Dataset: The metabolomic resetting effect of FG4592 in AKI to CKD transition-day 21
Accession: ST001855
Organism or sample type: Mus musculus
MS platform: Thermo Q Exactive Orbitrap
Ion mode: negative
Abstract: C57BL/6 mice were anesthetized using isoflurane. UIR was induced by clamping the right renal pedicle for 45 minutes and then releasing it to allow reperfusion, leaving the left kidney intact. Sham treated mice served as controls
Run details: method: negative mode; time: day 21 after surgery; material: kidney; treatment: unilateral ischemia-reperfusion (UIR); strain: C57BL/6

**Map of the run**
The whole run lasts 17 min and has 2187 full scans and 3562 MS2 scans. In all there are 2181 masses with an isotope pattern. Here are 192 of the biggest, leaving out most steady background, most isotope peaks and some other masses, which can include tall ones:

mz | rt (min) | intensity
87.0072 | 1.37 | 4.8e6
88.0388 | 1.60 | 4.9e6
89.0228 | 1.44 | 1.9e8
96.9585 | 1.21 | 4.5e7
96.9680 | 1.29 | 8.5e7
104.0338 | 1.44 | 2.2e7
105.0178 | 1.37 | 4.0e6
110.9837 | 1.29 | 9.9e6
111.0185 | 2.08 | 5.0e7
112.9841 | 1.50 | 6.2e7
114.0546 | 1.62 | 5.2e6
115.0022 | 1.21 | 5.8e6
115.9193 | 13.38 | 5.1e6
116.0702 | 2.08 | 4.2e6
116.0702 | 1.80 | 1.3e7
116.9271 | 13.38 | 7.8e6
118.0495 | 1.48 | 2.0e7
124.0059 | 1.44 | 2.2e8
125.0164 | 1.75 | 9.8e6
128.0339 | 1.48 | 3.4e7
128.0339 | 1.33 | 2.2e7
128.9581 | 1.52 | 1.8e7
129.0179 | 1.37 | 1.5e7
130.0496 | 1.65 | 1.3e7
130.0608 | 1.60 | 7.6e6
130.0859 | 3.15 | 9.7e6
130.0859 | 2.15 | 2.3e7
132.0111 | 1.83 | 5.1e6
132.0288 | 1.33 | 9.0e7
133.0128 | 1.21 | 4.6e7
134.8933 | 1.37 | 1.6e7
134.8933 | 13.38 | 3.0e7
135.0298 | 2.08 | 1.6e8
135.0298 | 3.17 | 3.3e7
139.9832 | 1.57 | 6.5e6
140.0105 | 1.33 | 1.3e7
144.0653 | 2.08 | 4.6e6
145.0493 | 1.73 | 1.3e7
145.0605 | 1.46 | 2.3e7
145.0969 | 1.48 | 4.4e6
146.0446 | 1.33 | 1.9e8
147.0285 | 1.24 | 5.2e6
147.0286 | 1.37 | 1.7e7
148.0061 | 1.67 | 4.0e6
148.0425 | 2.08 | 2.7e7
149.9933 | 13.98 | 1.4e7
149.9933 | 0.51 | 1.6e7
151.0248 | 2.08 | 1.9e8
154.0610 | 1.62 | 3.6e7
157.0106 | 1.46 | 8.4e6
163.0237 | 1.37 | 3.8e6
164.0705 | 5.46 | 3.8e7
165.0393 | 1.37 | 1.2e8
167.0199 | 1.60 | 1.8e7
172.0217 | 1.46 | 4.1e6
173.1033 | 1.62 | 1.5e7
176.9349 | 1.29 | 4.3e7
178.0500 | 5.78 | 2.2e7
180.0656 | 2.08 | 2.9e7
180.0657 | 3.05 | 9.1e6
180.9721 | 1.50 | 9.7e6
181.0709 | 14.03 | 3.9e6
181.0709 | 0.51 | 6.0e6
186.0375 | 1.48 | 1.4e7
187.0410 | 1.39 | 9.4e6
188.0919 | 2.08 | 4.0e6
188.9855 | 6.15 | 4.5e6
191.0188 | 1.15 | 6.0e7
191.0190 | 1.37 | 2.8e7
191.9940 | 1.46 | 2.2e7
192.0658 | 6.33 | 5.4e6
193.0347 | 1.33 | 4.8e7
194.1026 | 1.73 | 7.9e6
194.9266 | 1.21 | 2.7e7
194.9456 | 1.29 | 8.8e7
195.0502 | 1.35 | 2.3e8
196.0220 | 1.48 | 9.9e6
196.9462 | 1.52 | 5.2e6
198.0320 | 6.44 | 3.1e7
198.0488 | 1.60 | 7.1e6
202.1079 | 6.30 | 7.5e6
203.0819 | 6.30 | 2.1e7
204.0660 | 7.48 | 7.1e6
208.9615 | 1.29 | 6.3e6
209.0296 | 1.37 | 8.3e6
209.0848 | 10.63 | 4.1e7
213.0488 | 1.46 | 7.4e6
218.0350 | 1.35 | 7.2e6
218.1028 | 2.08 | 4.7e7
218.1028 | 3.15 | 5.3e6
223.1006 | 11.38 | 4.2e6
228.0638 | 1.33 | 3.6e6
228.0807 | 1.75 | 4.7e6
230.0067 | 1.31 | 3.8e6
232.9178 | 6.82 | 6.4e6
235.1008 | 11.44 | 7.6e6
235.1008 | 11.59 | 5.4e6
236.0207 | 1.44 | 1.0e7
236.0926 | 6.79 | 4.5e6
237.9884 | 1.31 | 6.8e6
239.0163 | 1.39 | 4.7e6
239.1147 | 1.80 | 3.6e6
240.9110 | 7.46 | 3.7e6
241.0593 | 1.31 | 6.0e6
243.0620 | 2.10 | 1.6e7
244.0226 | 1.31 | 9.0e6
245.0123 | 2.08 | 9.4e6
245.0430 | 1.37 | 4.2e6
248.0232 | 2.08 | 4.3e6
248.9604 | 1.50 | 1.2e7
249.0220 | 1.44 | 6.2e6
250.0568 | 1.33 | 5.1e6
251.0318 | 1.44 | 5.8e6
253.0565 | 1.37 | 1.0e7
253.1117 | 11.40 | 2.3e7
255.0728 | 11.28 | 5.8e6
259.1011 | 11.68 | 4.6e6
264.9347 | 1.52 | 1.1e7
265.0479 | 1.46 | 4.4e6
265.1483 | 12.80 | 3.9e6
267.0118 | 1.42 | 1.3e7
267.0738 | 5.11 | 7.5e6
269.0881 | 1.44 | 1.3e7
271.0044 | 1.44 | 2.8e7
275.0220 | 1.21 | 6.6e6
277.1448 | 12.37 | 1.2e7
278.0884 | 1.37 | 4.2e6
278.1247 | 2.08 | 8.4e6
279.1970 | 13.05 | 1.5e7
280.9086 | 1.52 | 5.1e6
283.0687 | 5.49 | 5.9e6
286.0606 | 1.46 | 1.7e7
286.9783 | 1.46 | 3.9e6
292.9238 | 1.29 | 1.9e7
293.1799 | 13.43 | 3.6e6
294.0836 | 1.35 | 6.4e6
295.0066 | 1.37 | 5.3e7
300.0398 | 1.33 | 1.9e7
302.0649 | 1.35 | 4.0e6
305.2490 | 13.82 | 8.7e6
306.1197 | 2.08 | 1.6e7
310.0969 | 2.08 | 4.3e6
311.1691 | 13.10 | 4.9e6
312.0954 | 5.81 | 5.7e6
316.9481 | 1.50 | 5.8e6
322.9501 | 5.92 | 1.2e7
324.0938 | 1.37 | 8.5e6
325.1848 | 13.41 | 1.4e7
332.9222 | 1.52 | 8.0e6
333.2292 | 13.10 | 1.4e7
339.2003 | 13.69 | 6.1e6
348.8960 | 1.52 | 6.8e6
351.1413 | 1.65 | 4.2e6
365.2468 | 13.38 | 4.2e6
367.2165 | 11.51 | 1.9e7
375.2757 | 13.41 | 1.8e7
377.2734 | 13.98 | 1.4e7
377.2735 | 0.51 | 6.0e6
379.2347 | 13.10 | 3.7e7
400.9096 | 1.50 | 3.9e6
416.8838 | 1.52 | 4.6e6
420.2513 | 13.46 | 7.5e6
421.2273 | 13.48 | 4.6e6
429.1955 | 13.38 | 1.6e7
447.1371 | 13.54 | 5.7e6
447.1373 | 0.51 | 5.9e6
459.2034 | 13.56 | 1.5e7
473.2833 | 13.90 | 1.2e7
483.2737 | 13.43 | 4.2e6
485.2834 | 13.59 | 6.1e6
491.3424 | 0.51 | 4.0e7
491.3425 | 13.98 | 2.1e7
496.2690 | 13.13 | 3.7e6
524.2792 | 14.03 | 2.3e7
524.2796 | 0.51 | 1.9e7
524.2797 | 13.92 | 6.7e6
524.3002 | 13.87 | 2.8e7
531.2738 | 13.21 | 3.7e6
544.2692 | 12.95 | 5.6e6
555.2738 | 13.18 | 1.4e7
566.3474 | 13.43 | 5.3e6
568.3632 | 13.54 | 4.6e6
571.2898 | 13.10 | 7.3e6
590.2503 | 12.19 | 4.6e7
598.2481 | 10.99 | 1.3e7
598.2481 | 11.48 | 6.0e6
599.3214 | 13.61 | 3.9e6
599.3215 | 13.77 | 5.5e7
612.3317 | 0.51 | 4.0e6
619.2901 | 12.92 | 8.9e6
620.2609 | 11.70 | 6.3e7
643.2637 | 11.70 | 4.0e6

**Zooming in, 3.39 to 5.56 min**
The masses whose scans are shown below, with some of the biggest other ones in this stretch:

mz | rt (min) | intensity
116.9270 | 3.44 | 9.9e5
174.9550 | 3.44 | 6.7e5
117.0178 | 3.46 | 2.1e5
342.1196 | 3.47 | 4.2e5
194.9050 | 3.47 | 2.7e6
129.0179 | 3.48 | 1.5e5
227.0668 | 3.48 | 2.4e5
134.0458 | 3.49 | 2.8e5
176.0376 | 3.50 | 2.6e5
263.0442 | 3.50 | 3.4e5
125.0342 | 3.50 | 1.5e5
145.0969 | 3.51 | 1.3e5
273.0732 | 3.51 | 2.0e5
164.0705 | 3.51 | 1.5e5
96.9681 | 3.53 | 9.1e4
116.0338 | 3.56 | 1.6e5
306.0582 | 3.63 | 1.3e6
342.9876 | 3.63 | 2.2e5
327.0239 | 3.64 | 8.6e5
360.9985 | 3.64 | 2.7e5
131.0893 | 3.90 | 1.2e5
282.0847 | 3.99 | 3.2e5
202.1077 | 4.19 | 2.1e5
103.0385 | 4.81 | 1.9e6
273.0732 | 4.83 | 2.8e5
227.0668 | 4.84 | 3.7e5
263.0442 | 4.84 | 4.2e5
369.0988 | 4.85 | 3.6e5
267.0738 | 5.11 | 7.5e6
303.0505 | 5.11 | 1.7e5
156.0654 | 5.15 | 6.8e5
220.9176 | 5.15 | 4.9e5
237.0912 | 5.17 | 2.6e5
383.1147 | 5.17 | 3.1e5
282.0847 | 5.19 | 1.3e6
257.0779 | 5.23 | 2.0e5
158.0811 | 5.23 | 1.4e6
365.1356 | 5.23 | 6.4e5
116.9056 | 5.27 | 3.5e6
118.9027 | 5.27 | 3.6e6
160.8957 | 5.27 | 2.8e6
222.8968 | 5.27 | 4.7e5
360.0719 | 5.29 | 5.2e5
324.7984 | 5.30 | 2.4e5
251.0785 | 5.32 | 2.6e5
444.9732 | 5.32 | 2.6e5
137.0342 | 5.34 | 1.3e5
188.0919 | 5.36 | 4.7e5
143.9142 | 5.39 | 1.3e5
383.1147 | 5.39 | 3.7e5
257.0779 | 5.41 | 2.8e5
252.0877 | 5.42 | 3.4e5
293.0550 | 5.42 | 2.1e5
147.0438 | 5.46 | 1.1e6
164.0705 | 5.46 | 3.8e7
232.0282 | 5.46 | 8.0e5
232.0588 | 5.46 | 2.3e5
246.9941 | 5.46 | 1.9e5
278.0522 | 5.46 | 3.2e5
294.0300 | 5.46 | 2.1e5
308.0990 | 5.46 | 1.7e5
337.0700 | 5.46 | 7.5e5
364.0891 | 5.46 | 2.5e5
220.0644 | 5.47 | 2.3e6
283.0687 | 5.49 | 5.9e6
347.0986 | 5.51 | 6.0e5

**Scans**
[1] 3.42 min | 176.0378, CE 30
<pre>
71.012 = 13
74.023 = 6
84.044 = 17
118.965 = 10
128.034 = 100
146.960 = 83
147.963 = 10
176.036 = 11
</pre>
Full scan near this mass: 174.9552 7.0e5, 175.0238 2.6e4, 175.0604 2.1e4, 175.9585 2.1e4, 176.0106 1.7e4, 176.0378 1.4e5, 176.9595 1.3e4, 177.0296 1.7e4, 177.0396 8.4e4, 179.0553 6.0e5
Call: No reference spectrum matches. No formula scored well. Precursor loses CH4S to 128.034. Low-mass fragments fit 74.023 C2H4NO2-, 71.012 C3H3O2-.

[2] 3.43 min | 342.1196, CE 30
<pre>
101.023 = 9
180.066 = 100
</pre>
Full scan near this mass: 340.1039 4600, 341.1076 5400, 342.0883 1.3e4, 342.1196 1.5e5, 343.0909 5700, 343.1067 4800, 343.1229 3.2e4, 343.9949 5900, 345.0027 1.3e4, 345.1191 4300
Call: Ion C15H20NO8-, likely [M-H]- of C15H21NO8; structure open. Estimated probability 0.89.
Assigned peaks: 101.023: C4H5O3-; 180.066: C9H10NO3-
Ranked candidates for C15H21NO8 [M-H]-: beta-Glucopyranosyl-O-tyrosine, NC(Cc1ccc(OC2OC(CO)C(O)C(O)C2O)cc1)C(=O)O, p=6%; NC(Cc1ccc(O)cc1)C(=O)OCC1(O)OC(CO)C(O)C1O, p=5%; not listed, p=89%

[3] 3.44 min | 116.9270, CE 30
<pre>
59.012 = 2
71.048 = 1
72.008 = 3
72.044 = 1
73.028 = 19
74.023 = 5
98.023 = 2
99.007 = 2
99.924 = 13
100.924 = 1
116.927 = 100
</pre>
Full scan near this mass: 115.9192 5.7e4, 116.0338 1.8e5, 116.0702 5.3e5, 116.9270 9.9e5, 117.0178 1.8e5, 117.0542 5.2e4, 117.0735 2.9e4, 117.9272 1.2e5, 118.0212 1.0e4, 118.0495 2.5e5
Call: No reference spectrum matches. No formula scored well.

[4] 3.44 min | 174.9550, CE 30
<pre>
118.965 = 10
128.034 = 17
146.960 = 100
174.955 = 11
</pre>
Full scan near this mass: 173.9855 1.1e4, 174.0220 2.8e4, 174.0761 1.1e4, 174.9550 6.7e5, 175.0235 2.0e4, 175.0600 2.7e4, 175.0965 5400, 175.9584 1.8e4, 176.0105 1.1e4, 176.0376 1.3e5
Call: Reads as inorganic or metal-containing ion. Estimated probability 0.80.

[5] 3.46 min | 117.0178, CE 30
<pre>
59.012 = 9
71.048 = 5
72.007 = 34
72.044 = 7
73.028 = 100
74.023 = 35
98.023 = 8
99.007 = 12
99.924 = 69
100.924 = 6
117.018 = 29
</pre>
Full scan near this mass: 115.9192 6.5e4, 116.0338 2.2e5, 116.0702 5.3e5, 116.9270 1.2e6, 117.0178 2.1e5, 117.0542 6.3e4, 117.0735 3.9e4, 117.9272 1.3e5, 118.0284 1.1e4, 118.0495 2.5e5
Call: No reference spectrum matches. No formula scored well. Precursor loses CO2 to 73.028. Low-mass fragments fit 73.028 C3H5O2-, 72.007 C2H2NO2-, 59.012 C2H3O2-. The spectrum may be mixed.

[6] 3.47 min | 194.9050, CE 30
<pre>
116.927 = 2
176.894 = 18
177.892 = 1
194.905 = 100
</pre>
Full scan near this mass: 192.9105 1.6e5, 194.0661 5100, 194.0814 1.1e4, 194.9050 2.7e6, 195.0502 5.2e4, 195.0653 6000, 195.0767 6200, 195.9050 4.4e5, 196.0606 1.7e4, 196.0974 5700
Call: Reads as inorganic or metal-containing ion. Estimated probability 0.80.

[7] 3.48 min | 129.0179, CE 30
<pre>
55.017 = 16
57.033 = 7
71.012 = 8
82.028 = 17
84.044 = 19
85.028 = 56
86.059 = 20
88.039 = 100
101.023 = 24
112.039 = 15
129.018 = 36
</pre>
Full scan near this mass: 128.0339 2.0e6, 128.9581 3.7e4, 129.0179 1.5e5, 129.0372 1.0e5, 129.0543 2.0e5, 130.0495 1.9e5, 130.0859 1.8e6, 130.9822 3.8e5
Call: Composition C5H5O4-; not identified further. The spectrum may be mixed.

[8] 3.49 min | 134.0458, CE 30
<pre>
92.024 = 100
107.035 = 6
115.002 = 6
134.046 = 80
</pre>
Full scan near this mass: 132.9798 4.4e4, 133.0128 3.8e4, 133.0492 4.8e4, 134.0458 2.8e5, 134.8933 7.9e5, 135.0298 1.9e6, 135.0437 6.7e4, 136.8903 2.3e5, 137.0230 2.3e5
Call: Composition C5H4N5-; not identified further. A better scan would help confirm this. Estimated probability 0.92.
Assigned peaks: 92.024: C4H2N3-; 107.035: C4H3N4-; 134.046: precursor

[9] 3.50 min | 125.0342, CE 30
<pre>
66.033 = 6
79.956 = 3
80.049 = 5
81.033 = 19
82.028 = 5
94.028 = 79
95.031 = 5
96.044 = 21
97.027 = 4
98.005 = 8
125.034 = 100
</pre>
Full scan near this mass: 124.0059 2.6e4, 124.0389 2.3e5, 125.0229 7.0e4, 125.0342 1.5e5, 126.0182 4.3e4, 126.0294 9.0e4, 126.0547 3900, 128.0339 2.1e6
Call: Ion C5H5N2O2-, likely [M-H]- of C5H6N2O2; structure open.

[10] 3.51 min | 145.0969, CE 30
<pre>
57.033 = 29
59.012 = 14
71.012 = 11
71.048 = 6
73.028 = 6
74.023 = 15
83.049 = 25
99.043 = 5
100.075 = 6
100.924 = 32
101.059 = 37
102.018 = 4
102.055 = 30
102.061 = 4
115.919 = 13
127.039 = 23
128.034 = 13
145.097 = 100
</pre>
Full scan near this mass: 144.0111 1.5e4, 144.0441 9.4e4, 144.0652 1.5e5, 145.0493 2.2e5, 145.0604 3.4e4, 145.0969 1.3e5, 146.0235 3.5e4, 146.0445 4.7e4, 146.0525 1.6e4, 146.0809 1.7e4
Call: Ion C6H13N2O2-, likely [M-H]- of C6H14N2O2; structure open. Estimated probability 0.82. The spectrum may be mixed.
Assigned peaks: 57.033: C3H5O-; 59.012: C2H3O2-; 71.012: C3H3O2-; 71.048: C4H7O-; 73.028: C3H5O2-; 74.023: C2H4NO2-; 83.049: C5H7O-; 99.043: C5H7O2-; 100.075: C5H10NO-; 101.059: C5H9O2-; 102.055: C4H8NO2-; 145.097: precursor

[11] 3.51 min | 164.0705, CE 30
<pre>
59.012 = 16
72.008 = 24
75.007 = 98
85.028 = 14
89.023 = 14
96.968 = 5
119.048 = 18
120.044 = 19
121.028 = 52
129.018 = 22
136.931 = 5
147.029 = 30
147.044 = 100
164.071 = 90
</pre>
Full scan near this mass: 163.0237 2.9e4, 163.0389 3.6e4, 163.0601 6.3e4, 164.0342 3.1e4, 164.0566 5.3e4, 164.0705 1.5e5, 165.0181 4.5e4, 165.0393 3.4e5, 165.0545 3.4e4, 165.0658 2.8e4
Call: Likely Phenylalanine, NC(Cc1ccccc1)C(=O)O or a close isomer (C9H11NO2, [M-H]-). Estimated probability 0.83. Likely class: Carboxylic acids and derivatives.
Assigned peaks: 59.012: C2H3O2-; 72.008: C2H2NO2-; 85.028: C4H5O2-; 119.048: C8H7O-; 120.044: C7H6NO-; 121.028: C7H5O2-; 147.044: C9H7O2-; 164.071: precursor
Ranked candidates for C9H11NO2 [M-H]-: Phenylalanine, NC(Cc1ccccc1)C(=O)O, p=48%; not listed, p=52%

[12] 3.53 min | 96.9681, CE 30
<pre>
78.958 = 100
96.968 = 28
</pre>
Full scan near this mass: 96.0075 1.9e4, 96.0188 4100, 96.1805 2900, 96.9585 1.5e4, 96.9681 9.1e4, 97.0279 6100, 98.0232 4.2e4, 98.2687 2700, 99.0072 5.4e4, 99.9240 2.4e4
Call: Reads as inorganic or metal-containing ion. Estimated probability 0.65.

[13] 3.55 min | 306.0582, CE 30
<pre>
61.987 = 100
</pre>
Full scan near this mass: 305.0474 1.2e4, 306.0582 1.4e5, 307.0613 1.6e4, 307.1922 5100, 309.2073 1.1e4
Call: Reads as inorganic or metal-containing ion. Estimated probability 0.65.

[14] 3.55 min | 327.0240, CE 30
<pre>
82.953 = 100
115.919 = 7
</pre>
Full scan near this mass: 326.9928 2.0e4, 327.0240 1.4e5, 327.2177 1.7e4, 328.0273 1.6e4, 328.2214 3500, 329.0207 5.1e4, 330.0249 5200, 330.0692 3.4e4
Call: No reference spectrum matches. Tentative formulas, best first: C14H12ClO7-, score 0.23.

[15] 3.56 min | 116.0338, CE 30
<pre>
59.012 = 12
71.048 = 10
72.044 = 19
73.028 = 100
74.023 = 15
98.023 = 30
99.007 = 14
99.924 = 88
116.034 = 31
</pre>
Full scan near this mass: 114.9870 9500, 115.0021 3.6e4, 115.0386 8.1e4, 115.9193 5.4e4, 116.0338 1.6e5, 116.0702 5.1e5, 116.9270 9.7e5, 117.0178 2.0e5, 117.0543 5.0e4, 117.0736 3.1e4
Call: Composition C4H6NO3-; not identified further. A better scan would help confirm this. Estimated probability 0.98. The spectrum may be mixed.
Assigned peaks: 59.012: C2H3O2-; 72.044: C3H6NO-; 73.028: C3H5O2-; 74.023: C2H4NO2-; 98.023: C4H4NO2-; 99.007: C4H3O3-; 116.034: precursor

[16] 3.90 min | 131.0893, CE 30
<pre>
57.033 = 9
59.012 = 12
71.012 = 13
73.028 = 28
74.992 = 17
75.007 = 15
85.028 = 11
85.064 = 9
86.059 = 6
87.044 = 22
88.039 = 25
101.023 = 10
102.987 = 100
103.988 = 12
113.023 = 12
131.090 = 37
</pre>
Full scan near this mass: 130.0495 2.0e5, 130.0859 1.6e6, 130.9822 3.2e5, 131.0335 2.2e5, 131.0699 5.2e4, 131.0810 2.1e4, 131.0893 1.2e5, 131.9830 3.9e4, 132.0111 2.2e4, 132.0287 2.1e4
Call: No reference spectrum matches. No formula scored well. The spectrum may be mixed.

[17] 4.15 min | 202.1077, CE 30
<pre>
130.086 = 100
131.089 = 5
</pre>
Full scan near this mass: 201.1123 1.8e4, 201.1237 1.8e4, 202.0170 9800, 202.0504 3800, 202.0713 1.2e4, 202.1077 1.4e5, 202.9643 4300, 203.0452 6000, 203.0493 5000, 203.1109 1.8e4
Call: Ion C9H16NO4-, likely [M-H]- of C9H17NO4; structure open. Estimated probability 0.99.
Assigned peaks: 130.086: C6H12NO2-
Ranked candidates for C9H17NO4 [M-H]-: 2-(2-carboxyethylamino)-4-methylpentanoic acid, CC(C)CC(NCCC(=O)O)C(=O)O, p=6%; 2-(2-carboxyethylamino)-3-methylpentanoic acid, CCC(C)C(NCCC(=O)O)C(=O)O, p=3%; 3-hydroxypropionyl leucine, CC(C)CC(NC(=O)CCO)C(=O)O, p=3%; not listed, p=88%

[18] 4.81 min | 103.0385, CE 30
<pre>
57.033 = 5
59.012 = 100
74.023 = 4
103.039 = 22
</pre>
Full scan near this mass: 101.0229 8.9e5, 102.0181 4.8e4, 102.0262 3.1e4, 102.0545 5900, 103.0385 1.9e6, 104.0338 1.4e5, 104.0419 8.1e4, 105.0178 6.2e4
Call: Composition C4H7O3-; not identified further. A better scan would help confirm this. Estimated probability 0.98.
Assigned peaks: 57.033: C3H5O-; 59.012: C2H3O2-; 103.039: precursor

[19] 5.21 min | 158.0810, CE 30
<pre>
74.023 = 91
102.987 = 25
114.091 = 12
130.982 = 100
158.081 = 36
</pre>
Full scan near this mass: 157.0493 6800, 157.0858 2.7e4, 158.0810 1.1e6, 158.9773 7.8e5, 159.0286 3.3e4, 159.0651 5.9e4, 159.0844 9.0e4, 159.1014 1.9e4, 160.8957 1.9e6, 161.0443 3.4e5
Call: Ion C7H12NO3-, likely [M-H]- of C7H13NO3; structure open.

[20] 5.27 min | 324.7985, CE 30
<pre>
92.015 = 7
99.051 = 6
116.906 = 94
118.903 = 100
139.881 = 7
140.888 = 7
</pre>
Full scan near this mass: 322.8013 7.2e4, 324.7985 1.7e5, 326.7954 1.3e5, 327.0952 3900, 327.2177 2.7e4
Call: Reads as inorganic or metal-containing ion. Estimated probability 0.65.

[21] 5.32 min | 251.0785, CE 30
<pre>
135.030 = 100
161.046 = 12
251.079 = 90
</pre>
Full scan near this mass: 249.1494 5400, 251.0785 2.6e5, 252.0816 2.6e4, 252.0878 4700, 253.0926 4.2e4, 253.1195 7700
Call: [M-H]- of C10H12N4O4, probably Deoxyinosine, O=c1[nH]cnc2c1ncn2C1CC(O)C(CO)O1. Estimated probability 0.78. Likely class: Purine nucleosides.
Assigned peaks: 135.030: C5H3N4O- from *n1cnc2c(=O)[nH]cnc21; 161.046: C7H5N4O-; 251.079: precursor
Ranked candidates for C10H12N4O4 [M-H]-: Deoxyinosine, O=c1[nH]cnc2c1ncn2C1CC(O)C(CO)O1, p=78%; not listed, p=22%

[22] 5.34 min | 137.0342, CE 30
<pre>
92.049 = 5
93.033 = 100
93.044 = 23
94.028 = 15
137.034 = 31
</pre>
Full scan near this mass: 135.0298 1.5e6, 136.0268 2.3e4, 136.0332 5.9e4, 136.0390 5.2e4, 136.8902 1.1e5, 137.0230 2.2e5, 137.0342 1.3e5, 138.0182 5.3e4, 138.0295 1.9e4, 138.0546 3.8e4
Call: Best ion formula, uncertain: C6H5N2O2-. The spectrum may be mixed.

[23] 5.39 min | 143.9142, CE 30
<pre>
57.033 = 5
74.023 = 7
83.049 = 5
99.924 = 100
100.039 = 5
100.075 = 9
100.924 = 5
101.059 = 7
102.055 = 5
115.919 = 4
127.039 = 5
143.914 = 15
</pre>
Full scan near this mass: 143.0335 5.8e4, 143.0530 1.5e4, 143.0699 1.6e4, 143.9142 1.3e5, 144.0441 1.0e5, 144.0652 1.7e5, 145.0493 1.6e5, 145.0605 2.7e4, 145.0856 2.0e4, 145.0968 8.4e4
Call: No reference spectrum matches. No formula scored well. Precursor loses CO2 to 99.924. The spectrum may be mixed.

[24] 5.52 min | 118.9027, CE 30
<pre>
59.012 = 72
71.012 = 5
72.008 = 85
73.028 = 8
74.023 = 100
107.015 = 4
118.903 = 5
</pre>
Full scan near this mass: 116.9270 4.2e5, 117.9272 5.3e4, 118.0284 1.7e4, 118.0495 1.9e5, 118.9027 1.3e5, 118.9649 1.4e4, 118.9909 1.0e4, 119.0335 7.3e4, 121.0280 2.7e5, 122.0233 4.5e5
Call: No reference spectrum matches. No formula scored well.

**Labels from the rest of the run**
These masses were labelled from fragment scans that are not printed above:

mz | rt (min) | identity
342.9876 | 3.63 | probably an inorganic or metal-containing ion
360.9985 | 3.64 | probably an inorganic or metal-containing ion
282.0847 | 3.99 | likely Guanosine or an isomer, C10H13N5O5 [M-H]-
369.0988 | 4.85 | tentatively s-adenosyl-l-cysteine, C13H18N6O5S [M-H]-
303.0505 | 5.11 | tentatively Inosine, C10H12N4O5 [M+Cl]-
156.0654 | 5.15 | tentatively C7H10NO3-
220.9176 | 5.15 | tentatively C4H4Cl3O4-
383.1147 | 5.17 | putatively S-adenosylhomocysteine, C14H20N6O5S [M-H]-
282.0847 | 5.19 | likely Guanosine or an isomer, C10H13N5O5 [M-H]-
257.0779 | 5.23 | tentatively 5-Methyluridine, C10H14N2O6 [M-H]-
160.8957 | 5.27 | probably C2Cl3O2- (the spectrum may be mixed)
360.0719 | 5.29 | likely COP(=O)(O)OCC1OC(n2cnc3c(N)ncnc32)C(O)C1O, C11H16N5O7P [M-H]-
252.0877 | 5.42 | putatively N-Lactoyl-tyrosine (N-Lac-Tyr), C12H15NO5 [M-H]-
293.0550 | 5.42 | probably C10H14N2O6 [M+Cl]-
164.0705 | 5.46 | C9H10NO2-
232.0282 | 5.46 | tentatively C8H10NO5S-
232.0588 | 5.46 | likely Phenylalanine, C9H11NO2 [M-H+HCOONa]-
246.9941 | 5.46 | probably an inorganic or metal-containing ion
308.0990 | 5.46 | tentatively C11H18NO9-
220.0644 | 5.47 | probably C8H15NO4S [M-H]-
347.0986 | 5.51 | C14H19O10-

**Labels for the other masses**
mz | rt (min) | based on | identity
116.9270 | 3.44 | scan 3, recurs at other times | no label (perhaps background, or a peak's tail)
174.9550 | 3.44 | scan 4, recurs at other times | probably an inorganic or metal-containing ion (perhaps background, or a peak's tail)
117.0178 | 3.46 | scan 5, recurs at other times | no label (perhaps background, or a peak's tail)
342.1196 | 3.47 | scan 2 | probably C15H21NO8 [M-H]-
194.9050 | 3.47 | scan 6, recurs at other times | probably an inorganic or metal-containing ion (perhaps background, or a peak's tail)
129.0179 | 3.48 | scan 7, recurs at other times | probably C5H5O4- (the spectrum may be mixed) (perhaps background, or a peak's tail)
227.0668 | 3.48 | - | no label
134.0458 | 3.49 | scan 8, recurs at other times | probably C5H4N5- (perhaps background, or a peak's tail)
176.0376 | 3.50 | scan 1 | no label
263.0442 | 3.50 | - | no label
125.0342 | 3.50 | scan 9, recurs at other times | probably C5H6N2O2 [M-H]- (perhaps background, or a peak's tail)
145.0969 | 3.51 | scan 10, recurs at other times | probably C6H14N2O2 [M-H]- (the spectrum may be mixed) (perhaps background, or a peak's tail)
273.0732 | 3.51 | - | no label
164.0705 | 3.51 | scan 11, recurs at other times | likely Phenylalanine or an isomer, C9H11NO2 [M-H]- (perhaps background, or a peak's tail)
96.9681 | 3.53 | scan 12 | probably an inorganic or metal-containing ion
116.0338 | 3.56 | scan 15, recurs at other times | probably C4H6NO3- (the spectrum may be mixed) (perhaps background, or a peak's tail)
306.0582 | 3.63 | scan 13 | probably an inorganic or metal-containing ion
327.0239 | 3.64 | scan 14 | no label
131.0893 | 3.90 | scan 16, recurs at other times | no label (perhaps background, or a peak's tail)
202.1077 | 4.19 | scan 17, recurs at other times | probably C9H17NO4 [M-H]- (perhaps background, or a peak's tail)
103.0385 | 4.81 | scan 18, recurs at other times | probably C4H7O3- (perhaps background, or a peak's tail)
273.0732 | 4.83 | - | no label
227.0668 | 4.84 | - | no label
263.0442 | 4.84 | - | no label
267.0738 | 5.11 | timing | probably [M-H]- of the molecule that gives 303.0505 (tentatively Inosine)
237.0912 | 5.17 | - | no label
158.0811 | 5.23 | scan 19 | probably C7H13NO3 [M-H]-
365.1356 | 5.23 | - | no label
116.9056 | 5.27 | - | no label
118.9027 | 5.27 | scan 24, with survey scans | probably an isotope peak of 116.9056
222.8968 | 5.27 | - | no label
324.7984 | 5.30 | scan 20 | probably an inorganic or metal-containing ion
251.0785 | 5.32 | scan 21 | likely Deoxyinosine, C10H12N4O4 [M-H]-
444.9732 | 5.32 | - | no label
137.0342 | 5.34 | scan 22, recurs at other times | tentatively C6H5N2O2- (the spectrum may be mixed) (perhaps background, or a peak's tail)
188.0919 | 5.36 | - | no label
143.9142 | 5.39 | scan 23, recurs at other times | no label (perhaps background, or a peak's tail)
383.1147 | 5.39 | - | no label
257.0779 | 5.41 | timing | probably [M-H]- of the molecule that gives 293.0550 (C10H14N2O6)
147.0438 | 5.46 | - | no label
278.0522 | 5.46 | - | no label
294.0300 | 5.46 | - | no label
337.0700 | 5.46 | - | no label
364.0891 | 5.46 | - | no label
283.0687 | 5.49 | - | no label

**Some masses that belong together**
- At 5.11 min, 2 masses probably come from one molecule, tentatively Inosine (C10H12N4O5): 303.0505 [M+Cl]- and 267.0738 [M-H]-.
- At 5.42 min, 2 masses probably come from one molecule, C10H14N2O6: 293.0550 [M+Cl]- and 257.0779 [M-H]-.